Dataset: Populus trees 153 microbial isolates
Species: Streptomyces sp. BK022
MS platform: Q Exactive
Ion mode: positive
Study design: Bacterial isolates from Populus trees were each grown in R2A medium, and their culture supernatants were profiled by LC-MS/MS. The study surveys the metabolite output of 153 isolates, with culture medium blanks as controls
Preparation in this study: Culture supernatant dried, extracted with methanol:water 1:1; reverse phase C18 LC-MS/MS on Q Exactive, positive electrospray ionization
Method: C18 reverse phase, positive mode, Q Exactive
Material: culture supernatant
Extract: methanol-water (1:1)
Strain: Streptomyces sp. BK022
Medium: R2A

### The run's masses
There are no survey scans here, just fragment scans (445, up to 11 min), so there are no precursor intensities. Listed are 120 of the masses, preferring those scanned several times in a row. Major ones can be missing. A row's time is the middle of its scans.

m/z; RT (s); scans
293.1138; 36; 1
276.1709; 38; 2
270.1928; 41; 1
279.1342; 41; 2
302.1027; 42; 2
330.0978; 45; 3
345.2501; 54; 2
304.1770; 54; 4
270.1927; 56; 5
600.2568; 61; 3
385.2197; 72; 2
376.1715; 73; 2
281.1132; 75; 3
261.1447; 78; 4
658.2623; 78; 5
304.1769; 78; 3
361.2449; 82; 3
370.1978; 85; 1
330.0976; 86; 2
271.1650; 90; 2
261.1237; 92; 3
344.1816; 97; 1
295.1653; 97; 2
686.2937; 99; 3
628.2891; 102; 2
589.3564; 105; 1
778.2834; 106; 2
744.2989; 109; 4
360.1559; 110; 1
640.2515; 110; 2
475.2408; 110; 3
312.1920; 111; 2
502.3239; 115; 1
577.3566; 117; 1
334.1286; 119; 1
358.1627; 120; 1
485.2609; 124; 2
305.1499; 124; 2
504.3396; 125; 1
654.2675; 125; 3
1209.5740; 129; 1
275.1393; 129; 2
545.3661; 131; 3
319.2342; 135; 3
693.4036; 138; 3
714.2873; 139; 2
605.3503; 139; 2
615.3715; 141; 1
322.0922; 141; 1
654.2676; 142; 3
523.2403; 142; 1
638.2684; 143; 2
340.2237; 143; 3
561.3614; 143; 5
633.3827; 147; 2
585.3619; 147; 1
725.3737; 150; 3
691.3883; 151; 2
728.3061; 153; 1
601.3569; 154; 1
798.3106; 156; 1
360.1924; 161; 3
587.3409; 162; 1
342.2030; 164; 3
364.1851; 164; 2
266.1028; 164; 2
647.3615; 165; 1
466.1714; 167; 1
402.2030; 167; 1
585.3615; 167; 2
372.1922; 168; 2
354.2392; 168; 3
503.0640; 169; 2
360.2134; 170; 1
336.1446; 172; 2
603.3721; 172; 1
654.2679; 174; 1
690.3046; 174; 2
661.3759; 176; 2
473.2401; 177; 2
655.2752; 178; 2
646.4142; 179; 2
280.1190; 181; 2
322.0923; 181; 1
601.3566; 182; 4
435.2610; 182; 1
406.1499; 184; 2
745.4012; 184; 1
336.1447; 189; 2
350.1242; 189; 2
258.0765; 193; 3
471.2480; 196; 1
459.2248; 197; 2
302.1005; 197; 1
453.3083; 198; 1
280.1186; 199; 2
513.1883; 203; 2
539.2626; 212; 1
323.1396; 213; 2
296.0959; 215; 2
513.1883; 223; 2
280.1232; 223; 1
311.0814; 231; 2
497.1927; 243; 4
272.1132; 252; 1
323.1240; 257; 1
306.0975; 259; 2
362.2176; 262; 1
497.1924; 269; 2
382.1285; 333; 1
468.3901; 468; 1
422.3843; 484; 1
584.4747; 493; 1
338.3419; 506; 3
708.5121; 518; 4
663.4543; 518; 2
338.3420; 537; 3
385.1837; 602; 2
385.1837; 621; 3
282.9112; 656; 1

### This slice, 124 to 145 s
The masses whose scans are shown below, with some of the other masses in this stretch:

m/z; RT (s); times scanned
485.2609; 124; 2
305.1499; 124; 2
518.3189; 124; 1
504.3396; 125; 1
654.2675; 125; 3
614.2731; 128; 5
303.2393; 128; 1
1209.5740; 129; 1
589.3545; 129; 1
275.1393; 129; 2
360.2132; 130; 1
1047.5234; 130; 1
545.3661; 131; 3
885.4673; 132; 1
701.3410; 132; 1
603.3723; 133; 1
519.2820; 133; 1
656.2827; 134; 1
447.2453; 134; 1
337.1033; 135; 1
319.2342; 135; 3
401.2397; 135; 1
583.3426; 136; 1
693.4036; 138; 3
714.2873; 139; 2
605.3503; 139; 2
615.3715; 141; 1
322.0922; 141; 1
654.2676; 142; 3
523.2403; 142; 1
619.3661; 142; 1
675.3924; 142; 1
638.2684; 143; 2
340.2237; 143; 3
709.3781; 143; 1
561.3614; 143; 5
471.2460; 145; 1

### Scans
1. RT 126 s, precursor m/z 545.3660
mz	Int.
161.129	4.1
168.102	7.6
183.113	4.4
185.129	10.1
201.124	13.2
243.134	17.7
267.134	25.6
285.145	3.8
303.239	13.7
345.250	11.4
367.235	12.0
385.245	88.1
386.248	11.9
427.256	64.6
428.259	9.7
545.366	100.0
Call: Tentatively CC(=O)N(O)CCCCCNC(=O)CCC(=O)NCCCCCNC(=O)CCC(=O)N(O)CCCCCN or a related isomer (C25H48N6O7, [M+H]+). (p = 0.52). Likely class: Fatty Acyls.
Structure candidates for C25H48N6O7 [M+H]+, most likely first:
- CC(=O)N(O)CCCCCNC(=O)CCC(=O)NCCCCCNC(=O)CCC(=O)N(O)CCCCCN 28%
- CC(=O)N(O)CCCCCNC(=O)CCC(=O)N(O)CCCCCNC(=O)CCC(=O)NCCCCCN 12%
- something else 60%
Peaks:
- m/z 545.366 C25H49N6O7+ precursor
- m/z 427.256 C20H35N4O6+
- m/z 385.245 C18H33N4O5+
- m/z 367.235 C18H31N4O4+
- m/z 345.250 C16H33N4O4+
- m/z 303.239 C14H31N4O3+
- m/z 285.145 C13H21N2O5+
- m/z 267.134 C13H19N2O4+
- m/z 243.134 C11H19N2O4+
- m/z 201.124 C9H17N2O3+
- m/z 185.129 C9H17N2O2+
- m/z 183.113 C9H15N2O2+
- m/z 168.102 C9H14NO2+
- m/z 161.129 C7H17N2O2+

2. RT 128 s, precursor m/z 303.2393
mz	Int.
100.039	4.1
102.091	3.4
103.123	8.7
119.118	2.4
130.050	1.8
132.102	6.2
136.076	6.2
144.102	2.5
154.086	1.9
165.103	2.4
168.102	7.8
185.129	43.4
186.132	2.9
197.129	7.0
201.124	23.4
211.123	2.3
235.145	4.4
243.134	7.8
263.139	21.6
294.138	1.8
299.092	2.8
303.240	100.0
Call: Likely formula C14H30N4O3 ([M+H]+, ion C14H31N4O3+). (p = 0.91).
Structure candidates for C14H30N4O3 [M+H]+, most likely first:
- NCCCCCNC(=O)CCC(=O)N(O)CCCCCN (in silico) 21%
- something else 79%
Peaks:
- m/z 303.240 C14H31N4O3+ precursor
- m/z 201.124 C9H17N2O3+
- m/z 185.129 C9H17N2O2+
- m/z 165.103 C9H13N2O+
- m/z 154.086 C8H12NO2+
- m/z 144.102 C7H14NO2+
- m/z 136.076 C8H10NO+
- m/z 132.102 C6H14NO2+
- m/z 130.050 C5H8NO3+
- m/z 119.118 C5H15N2O+
- m/z 103.123 C5H15N2+
- m/z 102.091 C5H12NO+
- m/z 100.039 C4H6NO2+

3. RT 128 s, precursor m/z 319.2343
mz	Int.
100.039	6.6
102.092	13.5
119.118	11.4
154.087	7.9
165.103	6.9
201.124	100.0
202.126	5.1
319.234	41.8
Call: Likely formula C14H30N4O4 ([M+H]+, ion C14H31N4O4+). (p = 0.91).
Structure candidates for C14H30N4O4 [M+H]+, most likely first:
- NCCCCCN(O)C(=O)CCC(=O)NCCCCCNO (in silico) 15%
- NCCCCCN(O)C(=O)CCC(=O)N(O)CCCCCN (in silico) 6%
- something else 79%
Peaks:
- m/z 319.234 C14H31N4O4+ precursor
- m/z 201.124 C9H17N2O3+
- m/z 165.103 C9H13N2O+
- m/z 154.087 C8H12NO2+
- m/z 119.118 C5H15N2O+
- m/z 102.092 C5H12NO+
- m/z 100.039 C4H6NO2+

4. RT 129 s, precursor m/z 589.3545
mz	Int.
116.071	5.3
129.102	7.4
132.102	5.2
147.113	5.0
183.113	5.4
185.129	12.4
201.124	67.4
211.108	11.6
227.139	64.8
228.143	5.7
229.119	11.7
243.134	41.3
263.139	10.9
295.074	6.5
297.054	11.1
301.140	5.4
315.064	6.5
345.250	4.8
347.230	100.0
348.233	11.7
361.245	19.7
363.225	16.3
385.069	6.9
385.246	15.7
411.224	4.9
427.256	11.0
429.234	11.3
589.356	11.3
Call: Likely formula C26H48N6O9 ([M+H]+, ion C26H49N6O9+). (p = 0.85).
Structure candidates for C26H48N6O9 [M+H]+, most likely first:
- CC(=O)N(O)CCCCCNC(=O)CCC(=O)N(O)CCCCCNC(=O)CCC(=O)N(O)CCCCCNC=O 27%
- CC(=O)NCCCCN(O)C(=O)CCC(=O)NCCCCCN(O)C(=O)CCC(=O)NCCCCCN(O)C(C)=O (in silico) 7%
- something else 66%
Peaks:
- m/z 589.356 C26H49N6O9+ precursor
- m/z 429.234 C19H33N4O7+
- m/z 427.256 C20H35N4O6+
- m/z 411.224 C19H31N4O6+
- m/z 385.246 C18H33N4O5+
- m/z 363.225 C15H31N4O6+
- m/z 361.245 C16H33N4O5+
- m/z 347.230 C15H31N4O5+
- m/z 345.250 C16H33N4O4+
- m/z 301.140 C13H21N2O6+
- m/z 263.139 C14H19N2O3+
- m/z 243.134 C11H19N2O4+
- m/z 229.119 C10H17N2O4+
- m/z 227.139 C11H19N2O3+
- m/z 211.108 C10H15N2O3+
- m/z 201.124 C9H17N2O3+
- m/z 185.129 C9H17N2O2+
- m/z 183.113 C9H15N2O2+
- m/z 147.113 C6H15N2O2+
- m/z 132.102 C6H14NO2+
- m/z 129.102 C6H13N2O+
- m/z 116.071 C5H10NO2+

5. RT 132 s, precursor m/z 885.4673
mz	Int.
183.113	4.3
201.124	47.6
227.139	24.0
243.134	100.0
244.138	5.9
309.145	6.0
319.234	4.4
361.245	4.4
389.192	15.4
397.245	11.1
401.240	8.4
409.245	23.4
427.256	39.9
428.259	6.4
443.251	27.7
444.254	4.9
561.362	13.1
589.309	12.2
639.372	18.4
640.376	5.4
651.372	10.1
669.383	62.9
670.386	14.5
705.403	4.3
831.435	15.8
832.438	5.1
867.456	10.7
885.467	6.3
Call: Likely formula C37H68N6O18 ([M+H]+, ion C37H69N6O18+). (p = 0.78).
Structure candidates for C37H68N6O18 [M+H]+, most likely first:
- CC(=O)N(O)CCCCCNC(=O)CCC(=O)N(O)CCCCCNC(=O)CCC(=O)N(O)CCCCCNCC1(O)OC(CO)C(OC2OC(CO)C(O)C(O)C2O)C1O (in silico) 10%
- CC(=O)N(O)CCCCCNC(=O)CCC(=O)N(O)CCCCCNC(=O)CCC(=O)N(O)CCCCCNCC1(O)OC(CO)C(O)C1OC1OC(CO)C(O)C(O)C1O (in silico) 3%
- something else 87%
Peaks:
- m/z 885.467 C37H69N6O18+ precursor
- m/z 867.456 C37H67N6O17+ (H2O lost)
- m/z 831.435 C37H63N6O15+ (3 H2O lost)
- m/z 639.372 C29H55N2O13+
- m/z 561.362 C25H49N6O8+
- m/z 361.245 C16H33N4O5+
- m/z 319.234 C14H31N4O4+
- m/z 309.145 C15H21N2O5+
- m/z 243.134 C11H19N2O4+
- m/z 227.139 C11H19N2O3+
- m/z 201.124 C9H17N2O3+
- m/z 183.113 C9H15N2O2+

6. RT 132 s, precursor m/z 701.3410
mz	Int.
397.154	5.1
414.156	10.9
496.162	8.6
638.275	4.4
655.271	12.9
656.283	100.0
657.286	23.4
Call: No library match. Tentative formulas, best first: C42H48F3N2O2S+ 0.84. If right, neutral C42H47F3N2O2S, [M+H]+. Mass differences fit C2H7N to 656.283.

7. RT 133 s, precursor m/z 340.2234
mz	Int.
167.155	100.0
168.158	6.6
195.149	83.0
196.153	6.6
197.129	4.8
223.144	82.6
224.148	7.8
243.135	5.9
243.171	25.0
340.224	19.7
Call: Best ion formula, uncertain: C17H30N3O4+. (p = 0.78).
Peaks:
- m/z 340.224 C17H30N3O4+ precursor
- m/z 243.171 C12H23N2O3+ (C5H7NO lost)
- m/z 243.135 C11H19N2O4+ (C6H11N lost)
- m/z 223.144 C12H19N2O2+
- m/z 197.129 C10H17N2O2+
- m/z 195.149 C11H19N2O+
- m/z 167.155 C10H19N2+

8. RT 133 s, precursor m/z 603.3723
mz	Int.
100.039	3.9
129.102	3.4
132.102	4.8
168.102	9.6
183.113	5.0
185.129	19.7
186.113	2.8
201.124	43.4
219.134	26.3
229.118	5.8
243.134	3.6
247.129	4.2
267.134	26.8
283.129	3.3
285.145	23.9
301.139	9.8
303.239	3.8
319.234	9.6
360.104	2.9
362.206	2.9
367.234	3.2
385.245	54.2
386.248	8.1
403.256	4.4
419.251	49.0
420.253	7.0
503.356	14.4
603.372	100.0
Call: Likely formula C27H50N6O9 ([M+H]+, ion C27H51N6O9+). (p = 0.98).
Structure candidates for C27H50N6O9 [M+H]+, most likely first:
- NCCCCCNC(=O)CCC(=O)N(O)CCCCCNC(=O)CCC(=O)N(O)CCCCCNC(=O)CCC(=O)O (in silico) 12%
- something else 88%
Peaks:
- m/z 603.372 C27H51N6O9+ precursor
- m/z 503.356 C23H47N6O6+
- m/z 419.251 C18H35N4O7+
- m/z 403.256 C18H35N4O6+
- m/z 360.104 C13H18N3O9+
- m/z 319.234 C14H31N4O4+
- m/z 303.239 C14H31N4O3+
- m/z 301.139 C13H21N2O6+
- m/z 285.145 C13H21N2O5+
- m/z 283.129 C13H19N2O5+
- m/z 267.134 C13H19N2O4+
- m/z 247.129 C10H19N2O5+
- m/z 243.134 C11H19N2O4+
- m/z 229.118 C10H17N2O4+
- m/z 219.134 C9H19N2O4+
- m/z 201.124 C9H17N2O3+
- m/z 186.113 C9H16NO3+
- m/z 185.129 C9H17N2O2+
- m/z 183.113 C9H15N2O2+
- m/z 168.102 C9H14NO2+
- m/z 132.102 C6H14NO2+
- m/z 129.102 C6H13N2O+
- m/z 100.039 C4H6NO2+

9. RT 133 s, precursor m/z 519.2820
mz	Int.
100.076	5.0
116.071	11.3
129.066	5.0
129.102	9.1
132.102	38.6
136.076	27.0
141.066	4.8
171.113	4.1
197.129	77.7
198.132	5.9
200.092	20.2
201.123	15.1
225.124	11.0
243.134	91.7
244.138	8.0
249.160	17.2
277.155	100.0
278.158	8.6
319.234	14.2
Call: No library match. Tentative formulas, best first: C26H39N4O7+ 0.24. Small ions: 136.076 C8H10NO+, 132.102 C6H14NO2+, 129.102 C6H13N2O+, 116.071 C5H10NO2+, 100.076 C5H10NO+. Often a marker: 136.076 (tyrosine immonium); isomers are possible.

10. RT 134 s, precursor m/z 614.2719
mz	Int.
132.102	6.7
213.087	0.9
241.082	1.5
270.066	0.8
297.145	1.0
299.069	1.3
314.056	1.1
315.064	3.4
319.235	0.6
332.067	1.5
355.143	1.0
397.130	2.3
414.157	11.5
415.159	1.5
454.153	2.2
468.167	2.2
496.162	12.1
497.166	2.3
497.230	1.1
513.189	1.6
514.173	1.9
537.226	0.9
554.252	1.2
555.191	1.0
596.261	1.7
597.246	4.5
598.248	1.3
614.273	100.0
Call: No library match. Tentative formulas, best first: C31H40N3O10+ 0.28. Mass differences fit NH3 to 597.246, H2O to 596.261, C2H4O2 to 554.252. Small ions: 132.102 C6H14NO2+.

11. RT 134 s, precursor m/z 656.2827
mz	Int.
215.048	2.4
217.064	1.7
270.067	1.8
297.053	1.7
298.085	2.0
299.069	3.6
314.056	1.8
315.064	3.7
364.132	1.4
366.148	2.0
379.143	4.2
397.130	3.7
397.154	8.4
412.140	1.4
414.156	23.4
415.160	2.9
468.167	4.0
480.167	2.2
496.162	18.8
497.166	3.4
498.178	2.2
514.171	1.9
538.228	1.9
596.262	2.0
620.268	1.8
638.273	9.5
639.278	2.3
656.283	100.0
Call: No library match. Tentative formulas, best first: C33H42N3O11+ 0.09. Mass differences fit H2O to 638.273.

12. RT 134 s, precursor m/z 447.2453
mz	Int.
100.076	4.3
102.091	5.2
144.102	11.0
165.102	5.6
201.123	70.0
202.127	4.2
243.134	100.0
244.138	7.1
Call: Best ion formula, uncertain: C19H35N4O8+. This scan alone may not settle the call. (p = 0.72).
Peaks:
- m/z 243.134 C11H19N2O4+
- m/z 201.123 C9H17N2O3+
- m/z 165.102 C9H13N2O+
- m/z 144.102 C7H14NO2+
- m/z 102.091 C5H12NO+
- m/z 100.076 C5H10NO+

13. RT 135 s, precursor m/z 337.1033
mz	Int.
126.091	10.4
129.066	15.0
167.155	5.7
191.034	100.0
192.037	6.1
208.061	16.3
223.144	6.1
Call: Best ion formula, uncertain: C15H17N2O7+. (p = 0.79).
Peaks:
- m/z 208.061 C10H10NO4+
- m/z 191.034 C10H7O4+
- m/z 129.066 C5H9N2O2+
- m/z 126.091 C7H12NO+

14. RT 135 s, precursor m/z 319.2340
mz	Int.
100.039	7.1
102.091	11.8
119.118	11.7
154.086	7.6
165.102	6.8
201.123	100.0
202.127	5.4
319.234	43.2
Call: Likely formula C14H30N4O4 ([M+H]+, ion C14H31N4O4+). (p = 0.90).
Structure candidates for C14H30N4O4 [M+H]+, most likely first:
- NCCCCCN(O)C(=O)CCC(=O)NCCCCCNO (in silico) 17%
- NCCCCCN(O)C(=O)CCC(=O)N(O)CCCCCN (in silico) 4%
- something else 79%
Peaks:
- m/z 319.234 C14H31N4O4+ precursor
- m/z 201.123 C9H17N2O3+
- m/z 165.102 C9H13N2O+
- m/z 154.086 C8H12NO2+
- m/z 119.118 C5H15N2O+
- m/z 102.091 C5H12NO+
- m/z 100.039 C4H6NO2+

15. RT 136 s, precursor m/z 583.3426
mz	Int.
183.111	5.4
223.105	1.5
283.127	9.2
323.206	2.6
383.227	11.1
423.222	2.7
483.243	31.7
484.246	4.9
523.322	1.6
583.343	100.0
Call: deferoxamine, CC(=O)N(O)CCCCCNC(=O)CCC(=O)N(O)CCCCCNC(=O)CCC(=O)N(O)CCCCCN or a close isomer (C25H48N6O8, [M+Na]+). (p = 1.00). Likely class: Fatty Acyls.
Structure candidates for C25H48N6O8 [M+Na]+, most likely first:
- deferoxamine, CC(=O)N(O)CCCCCNC(=O)CCC(=O)N(O)CCCCCNC(=O)CCC(=O)N(O)CCCCCN 36%
- CCCC(CNC(=O)CCC(=O)N(O)CCCCCN)N(O)C(=O)CCC(=O)NCCCCCN(O)C(C)=O 10%
- CCC(=O)N(C(=O)N(O)CCCCCN)C(CC)CCN(O)C(=O)CCC(=O)NCCCCCN(O)C(C)=O 9%
- CC(=O)ONCCCCCNC(=O)CCC(=O)N(O)CCCCCNC(=O)CCC(=O)N(O)CCCCCN 8%
- something else 37%
Peaks:
- m/z 583.343 C25H48N6NaO8+ precursor
- m/z 523.322 C23H44N6NaO6+ (C2H4O2 lost)
- m/z 483.243 C20H36N4NaO8+
- m/z 423.222 C18H32N4NaO6+
- m/z 383.227 C16H32N4NaO5+
- m/z 283.127 C11H20N2NaO5+
- m/z 223.105 C9H16N2NaO3+
- m/z 183.111 C7H16N2NaO2+

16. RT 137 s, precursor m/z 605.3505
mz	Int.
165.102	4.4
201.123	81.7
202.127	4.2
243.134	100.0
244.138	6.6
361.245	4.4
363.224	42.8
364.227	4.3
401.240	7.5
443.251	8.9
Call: Likely formula C26H48N6O10 ([M+H]+, ion C26H49N6O10+). (p = 0.99). Likely class: Fatty Acyls.
Structure candidates for C26H48N6O10 [M+H]+, most likely first:
- CC(=O)N(O)CCCCCNC(=O)CCC(=O)N(O)CCCCCNC(=O)CCC(=O)N(O)CCCCCNC(=O)O 11%
- something else 89%
Peaks:
- m/z 443.251 C20H35N4O7+
- m/z 363.224 C15H31N4O6+
- m/z 361.245 C16H33N4O5+
- m/z 243.134 C11H19N2O4+
- m/z 201.123 C9H17N2O3+
- m/z 165.102 C9H13N2O+

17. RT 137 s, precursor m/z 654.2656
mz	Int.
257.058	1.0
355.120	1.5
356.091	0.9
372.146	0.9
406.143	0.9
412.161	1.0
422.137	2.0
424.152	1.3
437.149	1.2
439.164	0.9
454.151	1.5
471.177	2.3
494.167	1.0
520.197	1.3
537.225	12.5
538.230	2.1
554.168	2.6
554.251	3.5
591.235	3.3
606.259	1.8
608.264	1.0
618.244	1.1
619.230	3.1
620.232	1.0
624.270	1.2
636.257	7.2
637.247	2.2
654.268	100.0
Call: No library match. Tentative formulas, best first: C33H40N3O11+ 0.69. If right, neutral C33H39N3O11, [M+H]+. Assuming C33H40N3O11+: fragment formulas: 636.257 C33H38N3O10+, 619.230 C33H35N2O10+, 618.244 C33H36N3O9+, 591.235 C32H35N2O9+, 554.251 C29H36N3O8+, 537.225 C29H33N2O8+, 520.197 C29H30NO8+, 494.167 C23H28NO11+, 471.177 C24H27N2O8+, 454.151 C24H24NO8+, 412.161 C19H26NO9+, 372.146 C20H22NO6+, 356.091 C22H14NO4+. Mass differences fit H2O to 636.257, H2O + NH3 to 619.230.

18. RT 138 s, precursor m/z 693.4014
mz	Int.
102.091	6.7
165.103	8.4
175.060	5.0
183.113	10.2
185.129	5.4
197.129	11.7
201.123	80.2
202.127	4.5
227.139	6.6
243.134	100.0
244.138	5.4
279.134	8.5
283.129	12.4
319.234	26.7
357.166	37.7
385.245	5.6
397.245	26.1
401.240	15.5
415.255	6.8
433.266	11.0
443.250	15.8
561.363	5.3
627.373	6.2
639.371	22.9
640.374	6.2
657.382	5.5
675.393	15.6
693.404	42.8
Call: Likely formula C30H56N6O12 ([M+H]+, ion C30H57N6O12+). (p = 0.93). Likely class: Fatty Acyls.
Structure candidates for C30H56N6O12 [M+H]+, most likely first:
- NCCCCCN(O)C(=O)CCC(=O)NCCCCCN(O)C(=O)CCC(=O)NCCCCCN(O)C(=O)CCC(=O)OCC(O)CO (in silico) 12%
- something else 88%
Peaks:
- m/z 693.404 C30H57N6O12+ precursor
- m/z 675.393 C30H55N6O11+ (H2O lost)
- m/z 657.382 C30H53N6O10+ (2 H2O lost)
- m/z 639.371 C30H51N6O9+ (3 H2O lost)
- m/z 627.373 C29H51N6O9+
- m/z 433.266 C19H37N4O7+
- m/z 319.234 C14H31N4O4+
- m/z 283.129 C13H19N2O5+
- m/z 279.134 C14H19N2O4+
- m/z 243.134 C11H19N2O4+
- m/z 227.139 C11H19N2O3+
- m/z 201.123 C9H17N2O3+
- m/z 197.129 C10H17N2O2+
- m/z 185.129 C9H17N2O2+
- m/z 183.113 C9H15N2O2+
- m/z 175.060 C7H11O5+
- m/z 165.103 C9H13N2O+
- m/z 102.091 C5H12NO+

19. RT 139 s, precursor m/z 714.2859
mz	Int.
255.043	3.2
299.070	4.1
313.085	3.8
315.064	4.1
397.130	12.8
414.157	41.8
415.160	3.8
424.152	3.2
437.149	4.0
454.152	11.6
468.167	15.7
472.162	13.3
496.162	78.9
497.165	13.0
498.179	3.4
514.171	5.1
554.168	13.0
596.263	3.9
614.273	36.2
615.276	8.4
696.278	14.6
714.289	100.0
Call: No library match. Tentative formulas, best first: C35H44N3O13+ 0.13.

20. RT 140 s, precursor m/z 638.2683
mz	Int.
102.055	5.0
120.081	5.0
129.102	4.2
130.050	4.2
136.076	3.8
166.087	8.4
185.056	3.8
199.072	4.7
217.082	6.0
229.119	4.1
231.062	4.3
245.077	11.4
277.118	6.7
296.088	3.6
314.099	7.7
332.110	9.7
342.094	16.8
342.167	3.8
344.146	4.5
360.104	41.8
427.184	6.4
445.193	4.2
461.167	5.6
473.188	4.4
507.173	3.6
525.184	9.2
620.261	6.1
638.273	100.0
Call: Level 4: C32H34F3N7O4 | [M+H]+.
Peaks:
- m/z 638.273 C32H35F3N7O4+ precursor
- m/z 620.261 C32H33F3N7O3+ (H2O lost)
- m/z 525.184 C29H23F2N6O2+
- m/z 277.118 C14H17N2O4+
- m/z 229.119 C10H17N2O4+
- m/z 217.082 C14H11F2+
- m/z 199.072 C8H11N2O4+
- m/z 185.056 C7H9N2O4+
- m/z 136.076 C8H10NO+
- m/z 130.050 C5H8NO3+
- m/z 129.102 C6H13N2O+
- m/z 120.081 C8H10N+
- m/z 102.055 C4H8NO2+

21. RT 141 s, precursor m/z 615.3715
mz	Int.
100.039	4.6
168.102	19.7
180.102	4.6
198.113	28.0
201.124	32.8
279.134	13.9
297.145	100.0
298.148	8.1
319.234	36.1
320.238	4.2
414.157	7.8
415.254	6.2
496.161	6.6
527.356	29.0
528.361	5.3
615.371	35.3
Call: Ion formula C28H51N6O9+; adduct and structure open. This ion alone may not settle the call. (p = 0.91).
Peaks:
- m/z 615.371 C28H51N6O9+ precursor
- m/z 527.356 C25H47N6O6+ (C3H4O3 lost)
- m/z 415.254 C19H35N4O6+
- m/z 319.234 C14H31N4O4+
- m/z 297.145 C14H21N2O5+
- m/z 279.134 C14H19N2O4+
- m/z 201.124 C9H17N2O3+
- m/z 198.113 C10H16NO3+
- m/z 180.102 C10H14NO2+
- m/z 168.102 C9H14NO2+
- m/z 100.039 C4H6NO2+

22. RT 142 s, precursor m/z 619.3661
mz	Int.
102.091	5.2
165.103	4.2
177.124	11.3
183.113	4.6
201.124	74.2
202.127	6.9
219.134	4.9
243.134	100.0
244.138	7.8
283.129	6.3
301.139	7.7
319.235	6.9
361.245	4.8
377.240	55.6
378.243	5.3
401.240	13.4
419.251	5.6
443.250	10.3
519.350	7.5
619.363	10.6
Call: Tentatively CC(=O)N(O)CCCCCNC(=O)CCC(=O)N(O)CCCCCN(O)C(=O)CCC(=O)NCCCCCN(O)C(C)=O or a related isomer (C27H50N6O10, [M+H]+). (p = 0.52). Likely class: Fatty Acyls.
Peaks:
- m/z 619.363 C27H51N6O10+ precursor
- m/z 519.350 C23H47N6O7+
- m/z 443.250 C20H35N4O7+
- m/z 419.251 C18H35N4O7+
- m/z 377.240 C16H33N4O6+
- m/z 361.245 C16H33N4O5+
- m/z 319.235 C14H31N4O4+
- m/z 301.139 C13H21N2O6+
- m/z 243.134 C11H19N2O4+
- m/z 219.134 C9H19N2O4+
- m/z 201.124 C9H17N2O3+
- m/z 183.113 C9H15N2O2+
- m/z 177.124 C7H17N2O3+
- m/z 165.103 C9H13N2O+
- m/z 102.091 C5H12NO+

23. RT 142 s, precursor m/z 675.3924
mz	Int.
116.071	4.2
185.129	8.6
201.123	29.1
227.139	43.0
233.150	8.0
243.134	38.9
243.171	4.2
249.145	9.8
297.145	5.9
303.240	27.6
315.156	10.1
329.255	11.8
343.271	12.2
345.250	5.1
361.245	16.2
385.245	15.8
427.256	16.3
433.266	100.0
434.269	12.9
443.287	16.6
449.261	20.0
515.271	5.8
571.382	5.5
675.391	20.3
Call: Elutes with scan 18, and together they fit one molecule, C30H56N6O12, as [M+H]+ there and [M+H-H2O]+ here. The ion is then C30H55N6O11+.
Peaks:
- m/z 675.391 C30H55N6O11+ precursor
- m/z 515.271 C23H39N4O9+
- m/z 449.261 C19H37N4O8+
- m/z 433.266 C19H37N4O7+
- m/z 385.245 C18H33N4O5+
- m/z 361.245 C16H33N4O5+
- m/z 345.250 C16H33N4O4+
- m/z 343.271 C17H35N4O3+
- m/z 329.255 C16H33N4O3+
- m/z 303.240 C14H31N4O3+
- m/z 249.145 C10H21N2O5+
- m/z 243.171 C12H23N2O3+
- m/z 243.134 C11H19N2O4+
- m/z 233.150 C10H21N2O4+
- m/z 227.139 C11H19N2O3+
- m/z 201.123 C9H17N2O3+
- m/z 185.129 C9H17N2O2+
- m/z 116.071 C5H10NO2+

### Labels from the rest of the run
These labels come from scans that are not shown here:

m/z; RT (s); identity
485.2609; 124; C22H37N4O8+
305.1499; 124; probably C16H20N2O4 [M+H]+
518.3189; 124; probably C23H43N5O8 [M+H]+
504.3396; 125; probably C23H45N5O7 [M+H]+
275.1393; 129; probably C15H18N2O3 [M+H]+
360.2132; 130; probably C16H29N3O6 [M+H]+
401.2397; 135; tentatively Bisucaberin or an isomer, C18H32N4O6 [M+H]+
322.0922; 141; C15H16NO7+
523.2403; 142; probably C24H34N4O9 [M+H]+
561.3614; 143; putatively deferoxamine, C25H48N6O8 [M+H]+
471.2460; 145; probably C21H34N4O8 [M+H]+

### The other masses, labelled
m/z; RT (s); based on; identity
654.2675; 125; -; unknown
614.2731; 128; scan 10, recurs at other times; unknown (perhaps background, or a peak's tail)
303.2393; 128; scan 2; probably C14H30N4O3 [M+H]+
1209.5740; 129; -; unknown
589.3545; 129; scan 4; probably C26H48N6O9 [M+H]+
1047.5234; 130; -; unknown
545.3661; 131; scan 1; tentatively CC(=O)N(O)CCCCCNC(=O)CCC(=O)NCCCCCNC(=O)CCC(=O)N(O)CCCCCN or an isomer, C25H48N6O7 [M+H]+
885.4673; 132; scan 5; probably C37H68N6O18 [M+H]+
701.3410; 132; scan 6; unknown
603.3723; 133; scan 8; probably C27H50N6O9 [M+H]+
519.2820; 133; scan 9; unknown
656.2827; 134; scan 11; unknown
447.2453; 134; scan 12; tentatively C19H35N4O8+
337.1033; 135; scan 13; tentatively C15H17N2O7+
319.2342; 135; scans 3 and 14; probably C14H30N4O4 [M+H]+
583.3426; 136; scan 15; deferoxamine or an isomer, C25H48N6O8 [M+Na]+
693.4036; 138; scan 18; probably C30H56N6O12 [M+H]+
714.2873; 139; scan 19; unknown
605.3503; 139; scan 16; probably C26H48N6O10 [M+H]+
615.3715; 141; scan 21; probably C28H51N6O9+
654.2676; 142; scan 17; unknown
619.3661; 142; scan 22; tentatively CC(=O)N(O)CCCCCNC(=O)CCC(=O)N(O)CCCCCN(O)C(=O)CCC(=O)NCCCCCN(O)C(C)=O or an isomer, C27H50N6O10 [M+H]+
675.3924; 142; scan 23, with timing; probably [M+H-H2O]+ of the molecule that gives 693.4036 (C30H56N6O12)
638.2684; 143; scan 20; probably C32H34F3N7O4 [M+H]+
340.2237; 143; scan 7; tentatively C17H30N3O4+
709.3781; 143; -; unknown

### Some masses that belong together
- At 138 s, 2 masses probably come from one molecule, C30H56N6O12: 693.4036 [M+H]+ and 675.3924 [M+H-H2O]+.